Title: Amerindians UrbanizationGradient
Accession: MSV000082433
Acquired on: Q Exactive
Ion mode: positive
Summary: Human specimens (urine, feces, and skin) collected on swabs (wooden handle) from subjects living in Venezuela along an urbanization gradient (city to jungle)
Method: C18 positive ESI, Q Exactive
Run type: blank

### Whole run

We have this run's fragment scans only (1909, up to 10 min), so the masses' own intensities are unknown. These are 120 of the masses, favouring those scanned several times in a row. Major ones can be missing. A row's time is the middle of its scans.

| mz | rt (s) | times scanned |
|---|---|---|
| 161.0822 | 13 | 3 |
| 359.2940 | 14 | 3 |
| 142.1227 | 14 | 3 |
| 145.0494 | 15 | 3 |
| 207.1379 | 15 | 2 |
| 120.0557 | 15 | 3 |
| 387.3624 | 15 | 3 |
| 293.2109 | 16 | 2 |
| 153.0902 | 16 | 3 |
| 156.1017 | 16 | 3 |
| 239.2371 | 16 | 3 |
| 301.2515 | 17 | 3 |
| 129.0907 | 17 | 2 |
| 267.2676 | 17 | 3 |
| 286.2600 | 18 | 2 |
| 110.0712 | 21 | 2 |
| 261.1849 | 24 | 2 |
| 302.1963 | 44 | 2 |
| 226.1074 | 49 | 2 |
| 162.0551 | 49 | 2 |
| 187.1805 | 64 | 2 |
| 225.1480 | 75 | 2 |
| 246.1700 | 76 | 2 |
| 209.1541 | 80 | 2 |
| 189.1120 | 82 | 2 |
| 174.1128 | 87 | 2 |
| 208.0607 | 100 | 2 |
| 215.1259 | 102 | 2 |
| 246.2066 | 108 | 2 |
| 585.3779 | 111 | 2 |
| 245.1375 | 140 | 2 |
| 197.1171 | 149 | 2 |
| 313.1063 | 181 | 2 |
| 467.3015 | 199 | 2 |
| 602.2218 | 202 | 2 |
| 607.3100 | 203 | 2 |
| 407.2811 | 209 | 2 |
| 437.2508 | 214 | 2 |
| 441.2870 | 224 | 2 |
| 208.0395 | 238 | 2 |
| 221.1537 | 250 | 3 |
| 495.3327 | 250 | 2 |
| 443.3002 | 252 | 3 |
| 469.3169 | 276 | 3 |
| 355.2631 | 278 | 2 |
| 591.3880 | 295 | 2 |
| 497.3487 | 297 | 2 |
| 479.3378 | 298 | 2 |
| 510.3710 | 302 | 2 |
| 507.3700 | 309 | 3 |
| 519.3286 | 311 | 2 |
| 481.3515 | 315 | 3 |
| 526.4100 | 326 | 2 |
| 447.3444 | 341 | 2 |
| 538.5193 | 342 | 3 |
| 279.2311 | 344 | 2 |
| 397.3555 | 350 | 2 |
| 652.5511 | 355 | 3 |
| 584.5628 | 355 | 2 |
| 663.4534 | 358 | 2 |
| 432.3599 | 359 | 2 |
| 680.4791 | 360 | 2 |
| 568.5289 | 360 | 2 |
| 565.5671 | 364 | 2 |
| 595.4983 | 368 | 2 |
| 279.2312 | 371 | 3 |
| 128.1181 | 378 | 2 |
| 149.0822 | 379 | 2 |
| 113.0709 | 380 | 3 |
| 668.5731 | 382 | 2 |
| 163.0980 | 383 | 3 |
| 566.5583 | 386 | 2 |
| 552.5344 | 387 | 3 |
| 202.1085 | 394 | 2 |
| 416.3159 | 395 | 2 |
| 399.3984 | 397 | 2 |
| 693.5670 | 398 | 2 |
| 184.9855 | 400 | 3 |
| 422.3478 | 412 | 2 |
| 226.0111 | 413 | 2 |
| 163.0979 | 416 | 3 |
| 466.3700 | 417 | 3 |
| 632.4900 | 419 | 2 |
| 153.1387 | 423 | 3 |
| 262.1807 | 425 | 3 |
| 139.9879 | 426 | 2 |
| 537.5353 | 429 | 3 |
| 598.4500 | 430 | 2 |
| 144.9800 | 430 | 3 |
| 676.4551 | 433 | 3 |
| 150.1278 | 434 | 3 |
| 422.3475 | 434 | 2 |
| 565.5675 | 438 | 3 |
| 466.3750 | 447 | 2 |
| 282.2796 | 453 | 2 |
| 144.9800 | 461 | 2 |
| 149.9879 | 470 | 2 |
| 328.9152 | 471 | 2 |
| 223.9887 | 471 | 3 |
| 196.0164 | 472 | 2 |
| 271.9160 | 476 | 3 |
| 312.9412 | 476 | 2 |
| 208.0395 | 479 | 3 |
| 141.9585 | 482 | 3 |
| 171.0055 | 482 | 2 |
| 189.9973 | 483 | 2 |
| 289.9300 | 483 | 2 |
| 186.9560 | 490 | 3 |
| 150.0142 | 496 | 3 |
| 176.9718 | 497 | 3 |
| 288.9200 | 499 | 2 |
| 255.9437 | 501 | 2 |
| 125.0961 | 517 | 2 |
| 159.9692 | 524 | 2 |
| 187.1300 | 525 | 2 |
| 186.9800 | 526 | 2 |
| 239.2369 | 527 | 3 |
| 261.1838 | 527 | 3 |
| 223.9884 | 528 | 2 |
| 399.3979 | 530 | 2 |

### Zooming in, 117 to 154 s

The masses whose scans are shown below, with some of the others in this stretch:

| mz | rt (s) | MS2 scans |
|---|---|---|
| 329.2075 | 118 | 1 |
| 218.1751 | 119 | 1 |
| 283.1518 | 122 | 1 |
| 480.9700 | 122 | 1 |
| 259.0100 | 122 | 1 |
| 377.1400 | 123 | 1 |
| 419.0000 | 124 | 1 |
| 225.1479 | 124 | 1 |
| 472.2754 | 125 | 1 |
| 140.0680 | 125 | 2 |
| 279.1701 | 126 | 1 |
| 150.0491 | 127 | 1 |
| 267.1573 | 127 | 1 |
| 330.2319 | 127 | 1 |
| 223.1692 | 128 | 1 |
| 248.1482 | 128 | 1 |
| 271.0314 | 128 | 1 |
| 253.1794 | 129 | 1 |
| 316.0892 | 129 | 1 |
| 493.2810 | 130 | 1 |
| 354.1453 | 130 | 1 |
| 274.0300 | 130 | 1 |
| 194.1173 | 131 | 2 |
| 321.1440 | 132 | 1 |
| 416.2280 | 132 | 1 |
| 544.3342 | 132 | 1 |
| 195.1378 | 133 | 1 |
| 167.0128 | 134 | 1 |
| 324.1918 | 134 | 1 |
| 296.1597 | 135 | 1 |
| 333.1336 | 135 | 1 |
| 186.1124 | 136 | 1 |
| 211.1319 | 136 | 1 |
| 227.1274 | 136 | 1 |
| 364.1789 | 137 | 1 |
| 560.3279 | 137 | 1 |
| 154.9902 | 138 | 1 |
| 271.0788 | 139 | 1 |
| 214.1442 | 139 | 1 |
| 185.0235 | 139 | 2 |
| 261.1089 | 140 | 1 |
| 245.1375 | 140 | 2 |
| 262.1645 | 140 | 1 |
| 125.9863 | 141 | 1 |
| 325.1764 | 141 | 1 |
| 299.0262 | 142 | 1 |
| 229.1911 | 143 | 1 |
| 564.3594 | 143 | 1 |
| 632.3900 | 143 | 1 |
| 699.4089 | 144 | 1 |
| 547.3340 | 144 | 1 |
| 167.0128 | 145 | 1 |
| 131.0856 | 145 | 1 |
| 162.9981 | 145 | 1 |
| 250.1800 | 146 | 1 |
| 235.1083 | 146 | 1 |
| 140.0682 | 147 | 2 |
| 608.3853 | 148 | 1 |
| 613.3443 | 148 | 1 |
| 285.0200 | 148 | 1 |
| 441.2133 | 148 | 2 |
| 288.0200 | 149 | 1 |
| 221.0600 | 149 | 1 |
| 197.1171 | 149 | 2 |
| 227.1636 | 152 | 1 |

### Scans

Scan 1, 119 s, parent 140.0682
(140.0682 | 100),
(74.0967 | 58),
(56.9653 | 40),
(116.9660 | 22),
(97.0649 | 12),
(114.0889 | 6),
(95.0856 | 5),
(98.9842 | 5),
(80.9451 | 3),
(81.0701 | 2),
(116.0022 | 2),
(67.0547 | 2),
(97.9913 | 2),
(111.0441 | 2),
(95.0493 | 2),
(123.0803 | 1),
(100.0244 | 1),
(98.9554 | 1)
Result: No confident match or formula.

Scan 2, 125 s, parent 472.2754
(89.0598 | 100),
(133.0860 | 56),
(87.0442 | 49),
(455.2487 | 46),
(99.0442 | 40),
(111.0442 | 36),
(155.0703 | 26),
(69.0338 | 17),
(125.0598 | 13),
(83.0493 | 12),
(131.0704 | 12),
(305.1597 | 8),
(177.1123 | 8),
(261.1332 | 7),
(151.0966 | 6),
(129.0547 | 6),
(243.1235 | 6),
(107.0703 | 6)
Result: C20H42NO11+; most likely C20H38O11 as [M+NH4]+. No structure assigned. Estimated probability 0.97.
Annotated peaks: 69.0338: C4H5O+ | 83.0493: C5H7O+ | 87.0442: C4H7O2+ | 89.0598: C4H9O2+ | 99.0442: C5H7O2+ | 107.0703: C4H11O3+ | 111.0442: C6H7O2+ | 125.0598: C7H9O2+ | 129.0547: C6H9O3+ | 131.0704: C6H11O3+ | 133.0860: C6H13O3+ | 151.0966: C6H15O4+ | 155.0703: C8H11O3+ | 177.1123: C8H17O4+ | 243.1235: C12H19O5+ | 455.2487: C20H39O11+ (loss of NH3)
Possible structures for C20H38O11 [M+NH4]+ (probability): OCCOCCOCCOCCOC1COC2C(OCCOCCOCCO)COC12 (in silico), p=0.12 | OCCOCCOCCOCCOC=COC=COCCOCCOCCOCCO (in silico), p=0.03 | something else, p=0.85

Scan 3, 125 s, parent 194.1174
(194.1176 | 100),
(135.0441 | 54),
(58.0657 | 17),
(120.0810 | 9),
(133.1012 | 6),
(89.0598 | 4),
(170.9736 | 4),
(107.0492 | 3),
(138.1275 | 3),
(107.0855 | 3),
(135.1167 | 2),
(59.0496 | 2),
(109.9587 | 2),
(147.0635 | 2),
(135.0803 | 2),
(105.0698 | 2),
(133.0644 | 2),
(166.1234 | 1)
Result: Tentatively (4-carboxyphenyl)methyl-trimethylazanium, C[N+](C)(C)Cc1ccc(C(=O)O)cc1 (C11H16NO2, [M]+). Estimated probability 0.53.
Annotated peaks: 58.0657: C3H8N+ (loss of C8H8O2) | 107.0492: C7H7O+ (loss of C4H9NO) | 107.0855: C8H11+ (loss of C3H5NO2) | 120.0810: C8H10N+ (loss of C3H6O2) | 133.1012: C10H13+ (loss of CH3NO2) | 135.0441: C8H7O2+ (loss of C3H9N) | 138.1275: C9H16N+ (loss of C2O2) | 194.1176: precursor
Possible structures for C11H16NO2 [M]+ (probability): (4-carboxyphenyl)methyl-trimethylazanium, C[N+](C)(C)Cc1ccc(C(=O)O)cc1, p=0.53 | (3-carboxyphenyl)methyl-trimethylazanium, C[N+](C)(C)Cc1cccc(C(=O)O)c1, p=0.06 | something else, p=0.41

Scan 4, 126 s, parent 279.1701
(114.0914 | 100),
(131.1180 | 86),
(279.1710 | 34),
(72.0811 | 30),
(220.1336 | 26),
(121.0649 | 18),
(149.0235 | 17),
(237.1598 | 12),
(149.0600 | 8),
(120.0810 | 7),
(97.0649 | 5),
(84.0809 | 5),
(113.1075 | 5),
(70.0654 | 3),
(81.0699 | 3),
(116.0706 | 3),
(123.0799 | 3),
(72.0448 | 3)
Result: C15H23N2O3+; most likely C15H22N2O3 as [M+H]+. No structure assigned. Estimated probability 0.96. Class: Phenols.
Annotated peaks: 72.0811: C4H10N+ | 84.0809: C5H10N+ (loss of C10H13NO3) | 97.0649: C6H9O+ (loss of C9H14N2O2) | 113.1075: C6H13N2+ (loss of C9H10O3) | 114.0914: C6H12NO+ (loss of C9H11NO2) | 120.0810: C8H10N+ (loss of C7H13NO3) | 121.0649: C8H9O+ (loss of C7H14N2O2) | 131.1180: C6H15N2O+ (loss of C9H8O2) | 149.0235: C8H5O3+ (loss of C7H18N2) | 149.0600: C9H9O2+ (loss of C6H14N2O) | 220.1336: C13H18NO2+ (loss of C2H5NO) | 237.1598: C13H21N2O2+ (loss of C2H2O) | 279.1710: precursor
Possible structures for C15H22N2O3 [M+H]+ (probability): CC(=O)NCCCCNC(=O)CCc1ccccc1O (in silico), p=0.13 | CC(=O)NCCCCNC(=O)CCc1ccc(O)cc1 (in silico), p=0.03 | something else, p=0.84

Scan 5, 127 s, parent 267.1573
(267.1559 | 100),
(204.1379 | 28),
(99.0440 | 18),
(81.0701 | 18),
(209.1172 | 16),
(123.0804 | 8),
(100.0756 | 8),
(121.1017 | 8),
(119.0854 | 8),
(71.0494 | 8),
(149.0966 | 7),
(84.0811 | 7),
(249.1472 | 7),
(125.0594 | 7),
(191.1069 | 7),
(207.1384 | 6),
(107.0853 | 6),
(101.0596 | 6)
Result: Neutral losses: H2O to 249.1472. Low-mass fragments fit 119.0854 C9H11+, 107.0853 C8H11+, 84.0811 C5H10N+, 81.0701 C6H9+, 71.0494 C4H7O+.

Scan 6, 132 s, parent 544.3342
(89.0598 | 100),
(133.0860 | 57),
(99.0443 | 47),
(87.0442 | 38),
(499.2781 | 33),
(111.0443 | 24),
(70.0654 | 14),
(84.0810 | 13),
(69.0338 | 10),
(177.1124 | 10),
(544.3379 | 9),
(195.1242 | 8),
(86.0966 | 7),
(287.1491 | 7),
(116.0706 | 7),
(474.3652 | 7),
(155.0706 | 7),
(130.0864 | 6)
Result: Ion formula probably C24H50NO12+. Estimated probability 0.75.
Annotated peaks: 69.0338: C4H5O+ | 87.0442: C4H7O2+ | 89.0598: C4H9O2+ | 99.0443: C5H7O2+ | 111.0443: C6H7O2+ | 133.0860: C6H13O3+ | 155.0706: C8H11O3+ | 177.1124: C8H17O4+ | 287.1491: C14H23O6+ | 499.2781: C22H43O12+ (loss of C2H7N) | 544.3379: precursor

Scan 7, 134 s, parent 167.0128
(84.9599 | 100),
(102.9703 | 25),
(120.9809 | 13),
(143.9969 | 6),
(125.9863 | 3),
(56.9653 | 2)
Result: Likely inorganic or metal-containing ion. Estimated probability 0.80.

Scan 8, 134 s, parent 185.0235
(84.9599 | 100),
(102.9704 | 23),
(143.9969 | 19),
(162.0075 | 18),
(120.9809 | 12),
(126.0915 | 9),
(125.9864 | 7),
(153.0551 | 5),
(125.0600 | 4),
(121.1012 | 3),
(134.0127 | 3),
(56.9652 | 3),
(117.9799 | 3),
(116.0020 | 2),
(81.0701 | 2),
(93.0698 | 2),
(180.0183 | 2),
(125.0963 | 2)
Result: Probably not a sample metabolite as such: calcium adduct ion, CaC5H9N2O3+. Estimated probability 0.93.

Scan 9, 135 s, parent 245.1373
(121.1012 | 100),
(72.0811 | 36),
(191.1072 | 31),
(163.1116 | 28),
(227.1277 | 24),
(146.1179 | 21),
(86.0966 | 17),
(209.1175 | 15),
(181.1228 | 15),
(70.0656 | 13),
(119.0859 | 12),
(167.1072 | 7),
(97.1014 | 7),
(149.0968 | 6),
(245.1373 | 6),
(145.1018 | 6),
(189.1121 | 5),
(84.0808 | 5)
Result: Neutral losses: H2O to 227.1277, 2 H2O to 209.1175. Low-mass fragments fit 145.1018 C11H13+, 119.0859 C9H11+, 97.1014 C7H13+, 86.0966 C5H12N+, 84.0808 C5H10N+, 72.0811 C4H10N+, 70.0656 C4H8N+.

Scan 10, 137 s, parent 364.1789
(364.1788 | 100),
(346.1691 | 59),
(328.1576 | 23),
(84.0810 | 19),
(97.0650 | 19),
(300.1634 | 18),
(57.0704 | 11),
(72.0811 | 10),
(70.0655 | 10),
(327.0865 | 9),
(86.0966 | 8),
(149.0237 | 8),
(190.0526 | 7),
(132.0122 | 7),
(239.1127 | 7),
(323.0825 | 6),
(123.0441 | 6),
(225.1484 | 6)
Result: C16H30NO6S+; most likely C16H29NO6S as [M+H]+. No structure assigned. A better scan would help confirm this. Estimated probability 0.75.
Annotated peaks: 57.0704: C4H9+ | 70.0655: C4H8N+ | 72.0811: C4H10N+ | 84.0810: C5H10N+ | 86.0966: C5H12N+ | 97.0650: C6H9O+ | 123.0441: C7H7O2+ | 132.0122: C4H6NO2S+ | 149.0237: C8H5O3+ | 190.0526: C7H12NO3S+ (loss of C9H18O3) | 225.1484: C13H21O3+ (loss of C3H9NO3S) | 300.1634: C15H26NO3S+ (loss of CH2O2 + H2O) | 328.1576: C16H26NO4S+ (loss of 2 H2O) | 346.1691: C16H28NO5S+ (loss of H2O) | 364.1788: precursor

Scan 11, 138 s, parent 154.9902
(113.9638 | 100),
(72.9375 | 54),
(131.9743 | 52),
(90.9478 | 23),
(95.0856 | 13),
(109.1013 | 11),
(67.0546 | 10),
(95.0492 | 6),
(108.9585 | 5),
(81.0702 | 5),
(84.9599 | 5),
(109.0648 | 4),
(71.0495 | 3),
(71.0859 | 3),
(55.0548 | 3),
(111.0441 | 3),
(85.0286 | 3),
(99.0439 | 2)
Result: Likely inorganic or metal-containing ion. Estimated probability 0.80.

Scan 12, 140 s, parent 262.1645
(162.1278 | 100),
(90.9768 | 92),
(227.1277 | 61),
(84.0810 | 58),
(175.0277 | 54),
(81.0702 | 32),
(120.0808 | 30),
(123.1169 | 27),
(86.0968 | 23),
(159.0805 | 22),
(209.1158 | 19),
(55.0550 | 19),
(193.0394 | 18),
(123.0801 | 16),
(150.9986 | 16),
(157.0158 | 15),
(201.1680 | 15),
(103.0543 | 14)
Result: Ion formula probably C12H24NO5+. Another ion of the same compound would help confirm this. Estimated probability 0.69.
Annotated peaks: 55.0550: C4H7+ | 81.0702: C6H9+ (loss of C6H15NO5) | 103.0543: C8H7+ | 123.0801: C8H11O+ | 123.1169: C9H15+ (loss of C3H9NO5) | 159.0805: C11H11O+ | 162.1278: C11H16N+ | 227.1277: C12H19O4+ (loss of H2O + NH3)

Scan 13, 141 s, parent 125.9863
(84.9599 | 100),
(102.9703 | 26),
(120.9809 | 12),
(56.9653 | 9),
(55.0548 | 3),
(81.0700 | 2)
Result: Probably not a sample metabolite as such: calcium adduct ion, CaC3H4NO2+. Estimated probability 0.65.

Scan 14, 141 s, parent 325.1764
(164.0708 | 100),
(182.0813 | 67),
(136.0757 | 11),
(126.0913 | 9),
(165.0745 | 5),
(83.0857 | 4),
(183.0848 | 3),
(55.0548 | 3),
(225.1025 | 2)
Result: Ion formula probably C16H25N2O5+. This spectrum alone may not be enough to confirm it. Estimated probability 0.63.
Annotated peaks: 83.0857: C6H11+ | 126.0913: C7H12NO+ (loss of C9H13NO4) | 136.0757: C8H10NO+ (loss of C8H15NO4) | 164.0708: C9H10NO2+ (loss of C7H15NO3) | 182.0813: C9H12NO3+ (loss of C7H13NO2)

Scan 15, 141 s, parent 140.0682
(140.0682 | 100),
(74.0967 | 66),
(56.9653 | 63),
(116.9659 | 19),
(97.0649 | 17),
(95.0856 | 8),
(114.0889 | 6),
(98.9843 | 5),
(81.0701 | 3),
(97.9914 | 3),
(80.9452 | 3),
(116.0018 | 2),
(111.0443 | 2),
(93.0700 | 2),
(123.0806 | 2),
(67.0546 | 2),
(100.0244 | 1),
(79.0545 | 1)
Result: Ion formula probably C5H11NNaO2+. This spectrum alone may not be enough to confirm it. Some main peaks are unassigned, so the spectrum may be mixed.

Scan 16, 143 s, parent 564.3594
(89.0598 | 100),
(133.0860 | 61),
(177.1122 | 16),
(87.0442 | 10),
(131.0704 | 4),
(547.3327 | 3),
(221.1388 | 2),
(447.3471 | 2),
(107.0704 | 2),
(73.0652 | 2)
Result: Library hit: dodecaethylene glycol; C24H50O13; [M+NH4]+; C(COCCOCCOCCOCCOCCOCCOCCOCCOCCOCCO)OCCO.
Annotated peaks: 73.0652: C4H9O+ | 87.0442: C4H7O2+ | 89.0598: C4H9O2+ | 131.0704: C6H11O3+ | 133.0860: C6H13O3+ | 177.1122: C8H17O4+ | 221.1388: C10H21O5+ | 547.3327: C24H51O13+ (loss of NH3)

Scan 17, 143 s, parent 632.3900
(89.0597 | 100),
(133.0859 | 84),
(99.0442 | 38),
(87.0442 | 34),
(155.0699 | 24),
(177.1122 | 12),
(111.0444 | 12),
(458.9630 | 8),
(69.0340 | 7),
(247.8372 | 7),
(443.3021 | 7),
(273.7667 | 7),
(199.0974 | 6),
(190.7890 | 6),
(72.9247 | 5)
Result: Ion formula probably C28H58NO14+. Estimated probability 0.59.
Annotated peaks: 69.0340: C4H5O+ | 87.0442: C4H7O2+ | 89.0597: C4H9O2+ | 99.0442: C5H7O2+ | 111.0444: C6H7O2+ | 133.0859: C6H13O3+ | 155.0699: C8H11O3+ | 177.1122: C8H17O4+ | 199.0974: C10H15O4+

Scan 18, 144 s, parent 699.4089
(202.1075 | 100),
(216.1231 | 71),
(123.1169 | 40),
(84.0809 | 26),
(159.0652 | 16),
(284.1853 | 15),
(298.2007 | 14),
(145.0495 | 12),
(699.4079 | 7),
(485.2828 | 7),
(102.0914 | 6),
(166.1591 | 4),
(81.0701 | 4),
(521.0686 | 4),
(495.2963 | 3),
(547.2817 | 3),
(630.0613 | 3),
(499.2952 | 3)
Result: Ion formula probably C36H55N6O8+. Another ion of the same compound would help confirm this. Estimated probability 0.50.
Annotated peaks: 81.0701: C6H9+ | 84.0809: C5H10N+ | 102.0914: C5H12NO+ | 123.1169: C9H15+ | 145.0495: C6H9O4+ | 159.0652: C7H11O4+ | 166.1591: C11H20N+ | 202.1075: C9H16NO4+ | 216.1231: C10H18NO4+ | 284.1853: C15H26NO4+ | 298.2007: C16H28NO4+ | 699.4079: precursor

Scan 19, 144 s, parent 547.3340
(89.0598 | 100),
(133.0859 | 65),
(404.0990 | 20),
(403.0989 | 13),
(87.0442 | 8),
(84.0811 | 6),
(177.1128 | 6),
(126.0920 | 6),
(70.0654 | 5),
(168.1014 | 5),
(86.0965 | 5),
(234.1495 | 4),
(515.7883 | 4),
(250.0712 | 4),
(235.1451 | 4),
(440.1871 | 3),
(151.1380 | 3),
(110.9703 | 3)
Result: Appears at about the same time as scan 16, and together they fit one molecule, C24H50O13, as [M+NH4]+ there and [M+H]+ here. That would make the ion C24H51O13+.
Annotated peaks: 87.0442: C4H7O2+ | 89.0598: C4H9O2+ | 133.0859: C6H13O3+ | 177.1128: C8H17O4+

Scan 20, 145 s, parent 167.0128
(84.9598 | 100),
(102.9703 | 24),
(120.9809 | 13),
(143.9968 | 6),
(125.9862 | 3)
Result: Probably not a sample metabolite as such: calcium adduct ion, CaC5H7N2O2+. Estimated probability 0.89.

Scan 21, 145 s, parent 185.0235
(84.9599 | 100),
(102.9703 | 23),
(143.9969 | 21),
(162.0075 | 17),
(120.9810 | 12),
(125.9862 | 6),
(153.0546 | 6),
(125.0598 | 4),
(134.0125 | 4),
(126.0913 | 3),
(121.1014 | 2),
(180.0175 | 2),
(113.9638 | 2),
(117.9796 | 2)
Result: Probably not a sample metabolite as such: calcium adduct ion, CaC5H9N2O3+. Estimated probability 0.93.

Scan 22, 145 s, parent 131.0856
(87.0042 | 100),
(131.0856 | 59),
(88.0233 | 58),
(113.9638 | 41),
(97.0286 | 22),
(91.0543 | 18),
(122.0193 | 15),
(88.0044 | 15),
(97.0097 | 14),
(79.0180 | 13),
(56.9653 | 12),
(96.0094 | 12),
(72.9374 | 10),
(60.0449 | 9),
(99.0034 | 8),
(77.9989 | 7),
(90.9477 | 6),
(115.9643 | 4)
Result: Ion formula probably C10H11+. A better scan would help confirm this. Some main peaks are unassigned, so the spectrum may be mixed.

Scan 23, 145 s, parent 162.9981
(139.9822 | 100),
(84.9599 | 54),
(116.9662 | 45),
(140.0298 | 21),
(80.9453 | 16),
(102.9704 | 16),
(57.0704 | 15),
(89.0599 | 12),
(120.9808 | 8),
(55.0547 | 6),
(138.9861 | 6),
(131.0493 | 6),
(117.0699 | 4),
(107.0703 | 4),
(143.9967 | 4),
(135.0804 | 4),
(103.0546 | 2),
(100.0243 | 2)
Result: Likely inorganic or metal-containing ion. Estimated probability 0.80.

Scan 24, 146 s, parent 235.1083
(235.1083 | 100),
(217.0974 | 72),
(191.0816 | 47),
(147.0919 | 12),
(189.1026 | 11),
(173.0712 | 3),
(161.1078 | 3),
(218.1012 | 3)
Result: Tentatively 4-(2-hydroxyethyl)-6,7-dimethyl-1H-quinoxaline-2,3-dione, Cc1cc2[nH]c(=O)c(=O)n(CCO)c2cc1C (C12H14N2O3, [M+H]+). Estimated probability 0.56.
Annotated peaks: 147.0919: C9H11N2+ (loss of C3H4O3) | 161.1078: C10H13N2+ (loss of C2H2O3) | 173.0712: C10H9N2O+ (loss of C2H6O2) | 189.1026: C11H13N2O+ (loss of CH2O2) | 191.0816: C10H11N2O2+ (loss of C2H4O) | 217.0974: C12H13N2O2+ (loss of H2O) | 235.1083: precursor
Possible structures for C12H14N2O3 [M+H]+ (probability): 4-(2-hydroxyethyl)-6,7-dimethyl-1H-quinoxaline-2,3-dione, Cc1cc2[nH]c(=O)c(=O)n(CCO)c2cc1C, p=0.56 | something else, p=0.44

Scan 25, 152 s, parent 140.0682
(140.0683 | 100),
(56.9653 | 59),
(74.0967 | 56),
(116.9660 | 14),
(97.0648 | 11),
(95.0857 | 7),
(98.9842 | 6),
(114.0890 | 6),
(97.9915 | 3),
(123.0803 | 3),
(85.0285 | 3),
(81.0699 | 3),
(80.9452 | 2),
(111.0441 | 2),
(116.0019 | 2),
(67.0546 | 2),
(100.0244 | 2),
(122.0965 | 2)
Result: Ion formula probably C5H11NNaO2+. This spectrum alone may not be enough to confirm it. Some main peaks are unassigned, so the spectrum may be mixed.

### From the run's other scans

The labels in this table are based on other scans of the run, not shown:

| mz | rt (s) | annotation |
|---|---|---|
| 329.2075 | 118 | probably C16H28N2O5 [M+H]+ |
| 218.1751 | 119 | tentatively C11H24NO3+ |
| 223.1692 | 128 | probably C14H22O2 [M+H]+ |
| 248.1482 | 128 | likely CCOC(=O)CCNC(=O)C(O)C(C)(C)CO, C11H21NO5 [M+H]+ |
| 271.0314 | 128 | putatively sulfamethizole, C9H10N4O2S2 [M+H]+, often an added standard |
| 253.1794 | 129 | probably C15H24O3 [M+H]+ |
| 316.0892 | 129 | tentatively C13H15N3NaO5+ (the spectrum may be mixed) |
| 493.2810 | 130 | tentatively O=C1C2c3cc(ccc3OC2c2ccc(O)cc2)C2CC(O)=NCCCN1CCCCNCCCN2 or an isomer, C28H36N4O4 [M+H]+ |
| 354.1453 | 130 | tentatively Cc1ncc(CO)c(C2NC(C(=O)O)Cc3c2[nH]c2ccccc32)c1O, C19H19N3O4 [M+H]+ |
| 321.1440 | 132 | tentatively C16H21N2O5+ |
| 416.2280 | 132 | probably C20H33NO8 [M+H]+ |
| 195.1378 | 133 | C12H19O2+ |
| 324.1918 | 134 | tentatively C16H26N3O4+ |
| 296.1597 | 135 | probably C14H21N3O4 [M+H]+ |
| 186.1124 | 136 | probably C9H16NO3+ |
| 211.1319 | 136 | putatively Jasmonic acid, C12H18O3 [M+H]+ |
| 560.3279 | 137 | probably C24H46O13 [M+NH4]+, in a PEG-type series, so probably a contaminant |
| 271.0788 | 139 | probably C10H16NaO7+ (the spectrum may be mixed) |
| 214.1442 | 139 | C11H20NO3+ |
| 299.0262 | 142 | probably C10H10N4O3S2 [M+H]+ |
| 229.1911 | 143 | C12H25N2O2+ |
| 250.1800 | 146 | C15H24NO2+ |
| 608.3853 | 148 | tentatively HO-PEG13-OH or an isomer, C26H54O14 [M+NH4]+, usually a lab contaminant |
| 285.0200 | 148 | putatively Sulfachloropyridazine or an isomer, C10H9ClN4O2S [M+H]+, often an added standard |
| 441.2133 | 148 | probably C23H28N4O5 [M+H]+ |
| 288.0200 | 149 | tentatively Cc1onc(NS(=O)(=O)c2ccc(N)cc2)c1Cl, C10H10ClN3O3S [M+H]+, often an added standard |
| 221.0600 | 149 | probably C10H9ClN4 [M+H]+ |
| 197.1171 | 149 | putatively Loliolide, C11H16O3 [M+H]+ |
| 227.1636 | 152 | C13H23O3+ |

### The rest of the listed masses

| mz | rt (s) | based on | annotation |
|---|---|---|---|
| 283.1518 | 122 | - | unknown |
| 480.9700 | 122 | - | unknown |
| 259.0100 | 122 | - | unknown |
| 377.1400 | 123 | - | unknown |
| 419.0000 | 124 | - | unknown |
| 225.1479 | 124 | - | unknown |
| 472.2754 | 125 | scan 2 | probably C20H38O11 [M+NH4]+, in a PEG-type series, so probably a contaminant |
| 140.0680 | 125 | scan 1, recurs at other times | unknown (perhaps background, or a peak's tail) |
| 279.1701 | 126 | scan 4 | probably C15H22N2O3 [M+H]+ |
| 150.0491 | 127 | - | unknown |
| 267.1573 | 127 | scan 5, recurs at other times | unknown (perhaps background, or a peak's tail) |
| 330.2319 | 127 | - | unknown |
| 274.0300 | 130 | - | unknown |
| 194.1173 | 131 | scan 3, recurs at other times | tentatively (4-carboxyphenyl)methyl-trimethylazanium, C11H16NO2 [M]+, usually a lab contaminant (perhaps background, or a peak's tail) |
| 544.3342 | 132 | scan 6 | tentatively C24H50NO12+ |
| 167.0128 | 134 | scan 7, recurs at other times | probably an inorganic or metal-containing ion (perhaps background, or a peak's tail) |
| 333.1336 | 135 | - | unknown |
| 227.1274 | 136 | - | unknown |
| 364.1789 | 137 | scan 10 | probably C16H29NO6S [M+H]+ |
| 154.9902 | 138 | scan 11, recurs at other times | probably an inorganic or metal-containing ion (perhaps background, or a peak's tail) |
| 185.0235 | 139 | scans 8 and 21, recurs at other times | probably a calcium adduct ion (perhaps background, or a peak's tail) |
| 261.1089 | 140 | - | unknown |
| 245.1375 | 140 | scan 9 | unknown |
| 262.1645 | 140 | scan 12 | tentatively C12H24NO5+ |
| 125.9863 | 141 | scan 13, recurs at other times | probably a calcium adduct ion (perhaps background, or a peak's tail) |
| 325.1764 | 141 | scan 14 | tentatively C16H25N2O5+ |
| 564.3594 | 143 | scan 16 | putatively dodecaethylene glycol, C24H50O13 [M+NH4]+, usually a lab contaminant |
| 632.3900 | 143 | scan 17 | tentatively C28H58NO14+ |
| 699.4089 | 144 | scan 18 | tentatively C36H55N6O8+ |
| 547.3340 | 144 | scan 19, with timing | probably [M+H]+ of the molecule that gives 564.3594 (putatively dodecaethylene glycol), usually a lab contaminant |
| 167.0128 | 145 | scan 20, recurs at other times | probably a calcium adduct ion (perhaps background, or a peak's tail) |
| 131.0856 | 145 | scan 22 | tentatively C10H11+ (the spectrum may be mixed) |
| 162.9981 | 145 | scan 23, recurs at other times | probably an inorganic or metal-containing ion (perhaps background, or a peak's tail) |
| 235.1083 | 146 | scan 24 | tentatively 4-(2-hydroxyethyl)-6,7-dimethyl-1H-quinoxaline-2,3-dione, C12H14N2O3 [M+H]+ |
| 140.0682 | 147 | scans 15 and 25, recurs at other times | tentatively C5H11NNaO2+ (the spectrum may be mixed) (perhaps background, or a peak's tail) |
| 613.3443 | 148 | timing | probably [M+Na]+ of the molecule that gives 608.3853 (tentatively HO-PEG13-OH or an isomer), usually a lab contaminant |

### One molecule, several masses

- At 143 s, 2 masses probably come from one molecule, putatively dodecaethylene glycol (C24H50O13), usually a lab contaminant: 564.3594 [M+NH4]+ and 547.3340 [M+H]+.
- At 148 s, 2 masses probably come from one molecule, tentatively HO-PEG13-OH or an isomer (C26H54O14), usually a lab contaminant: 608.3853 [M+NH4]+ and 613.3443 [M+Na]+.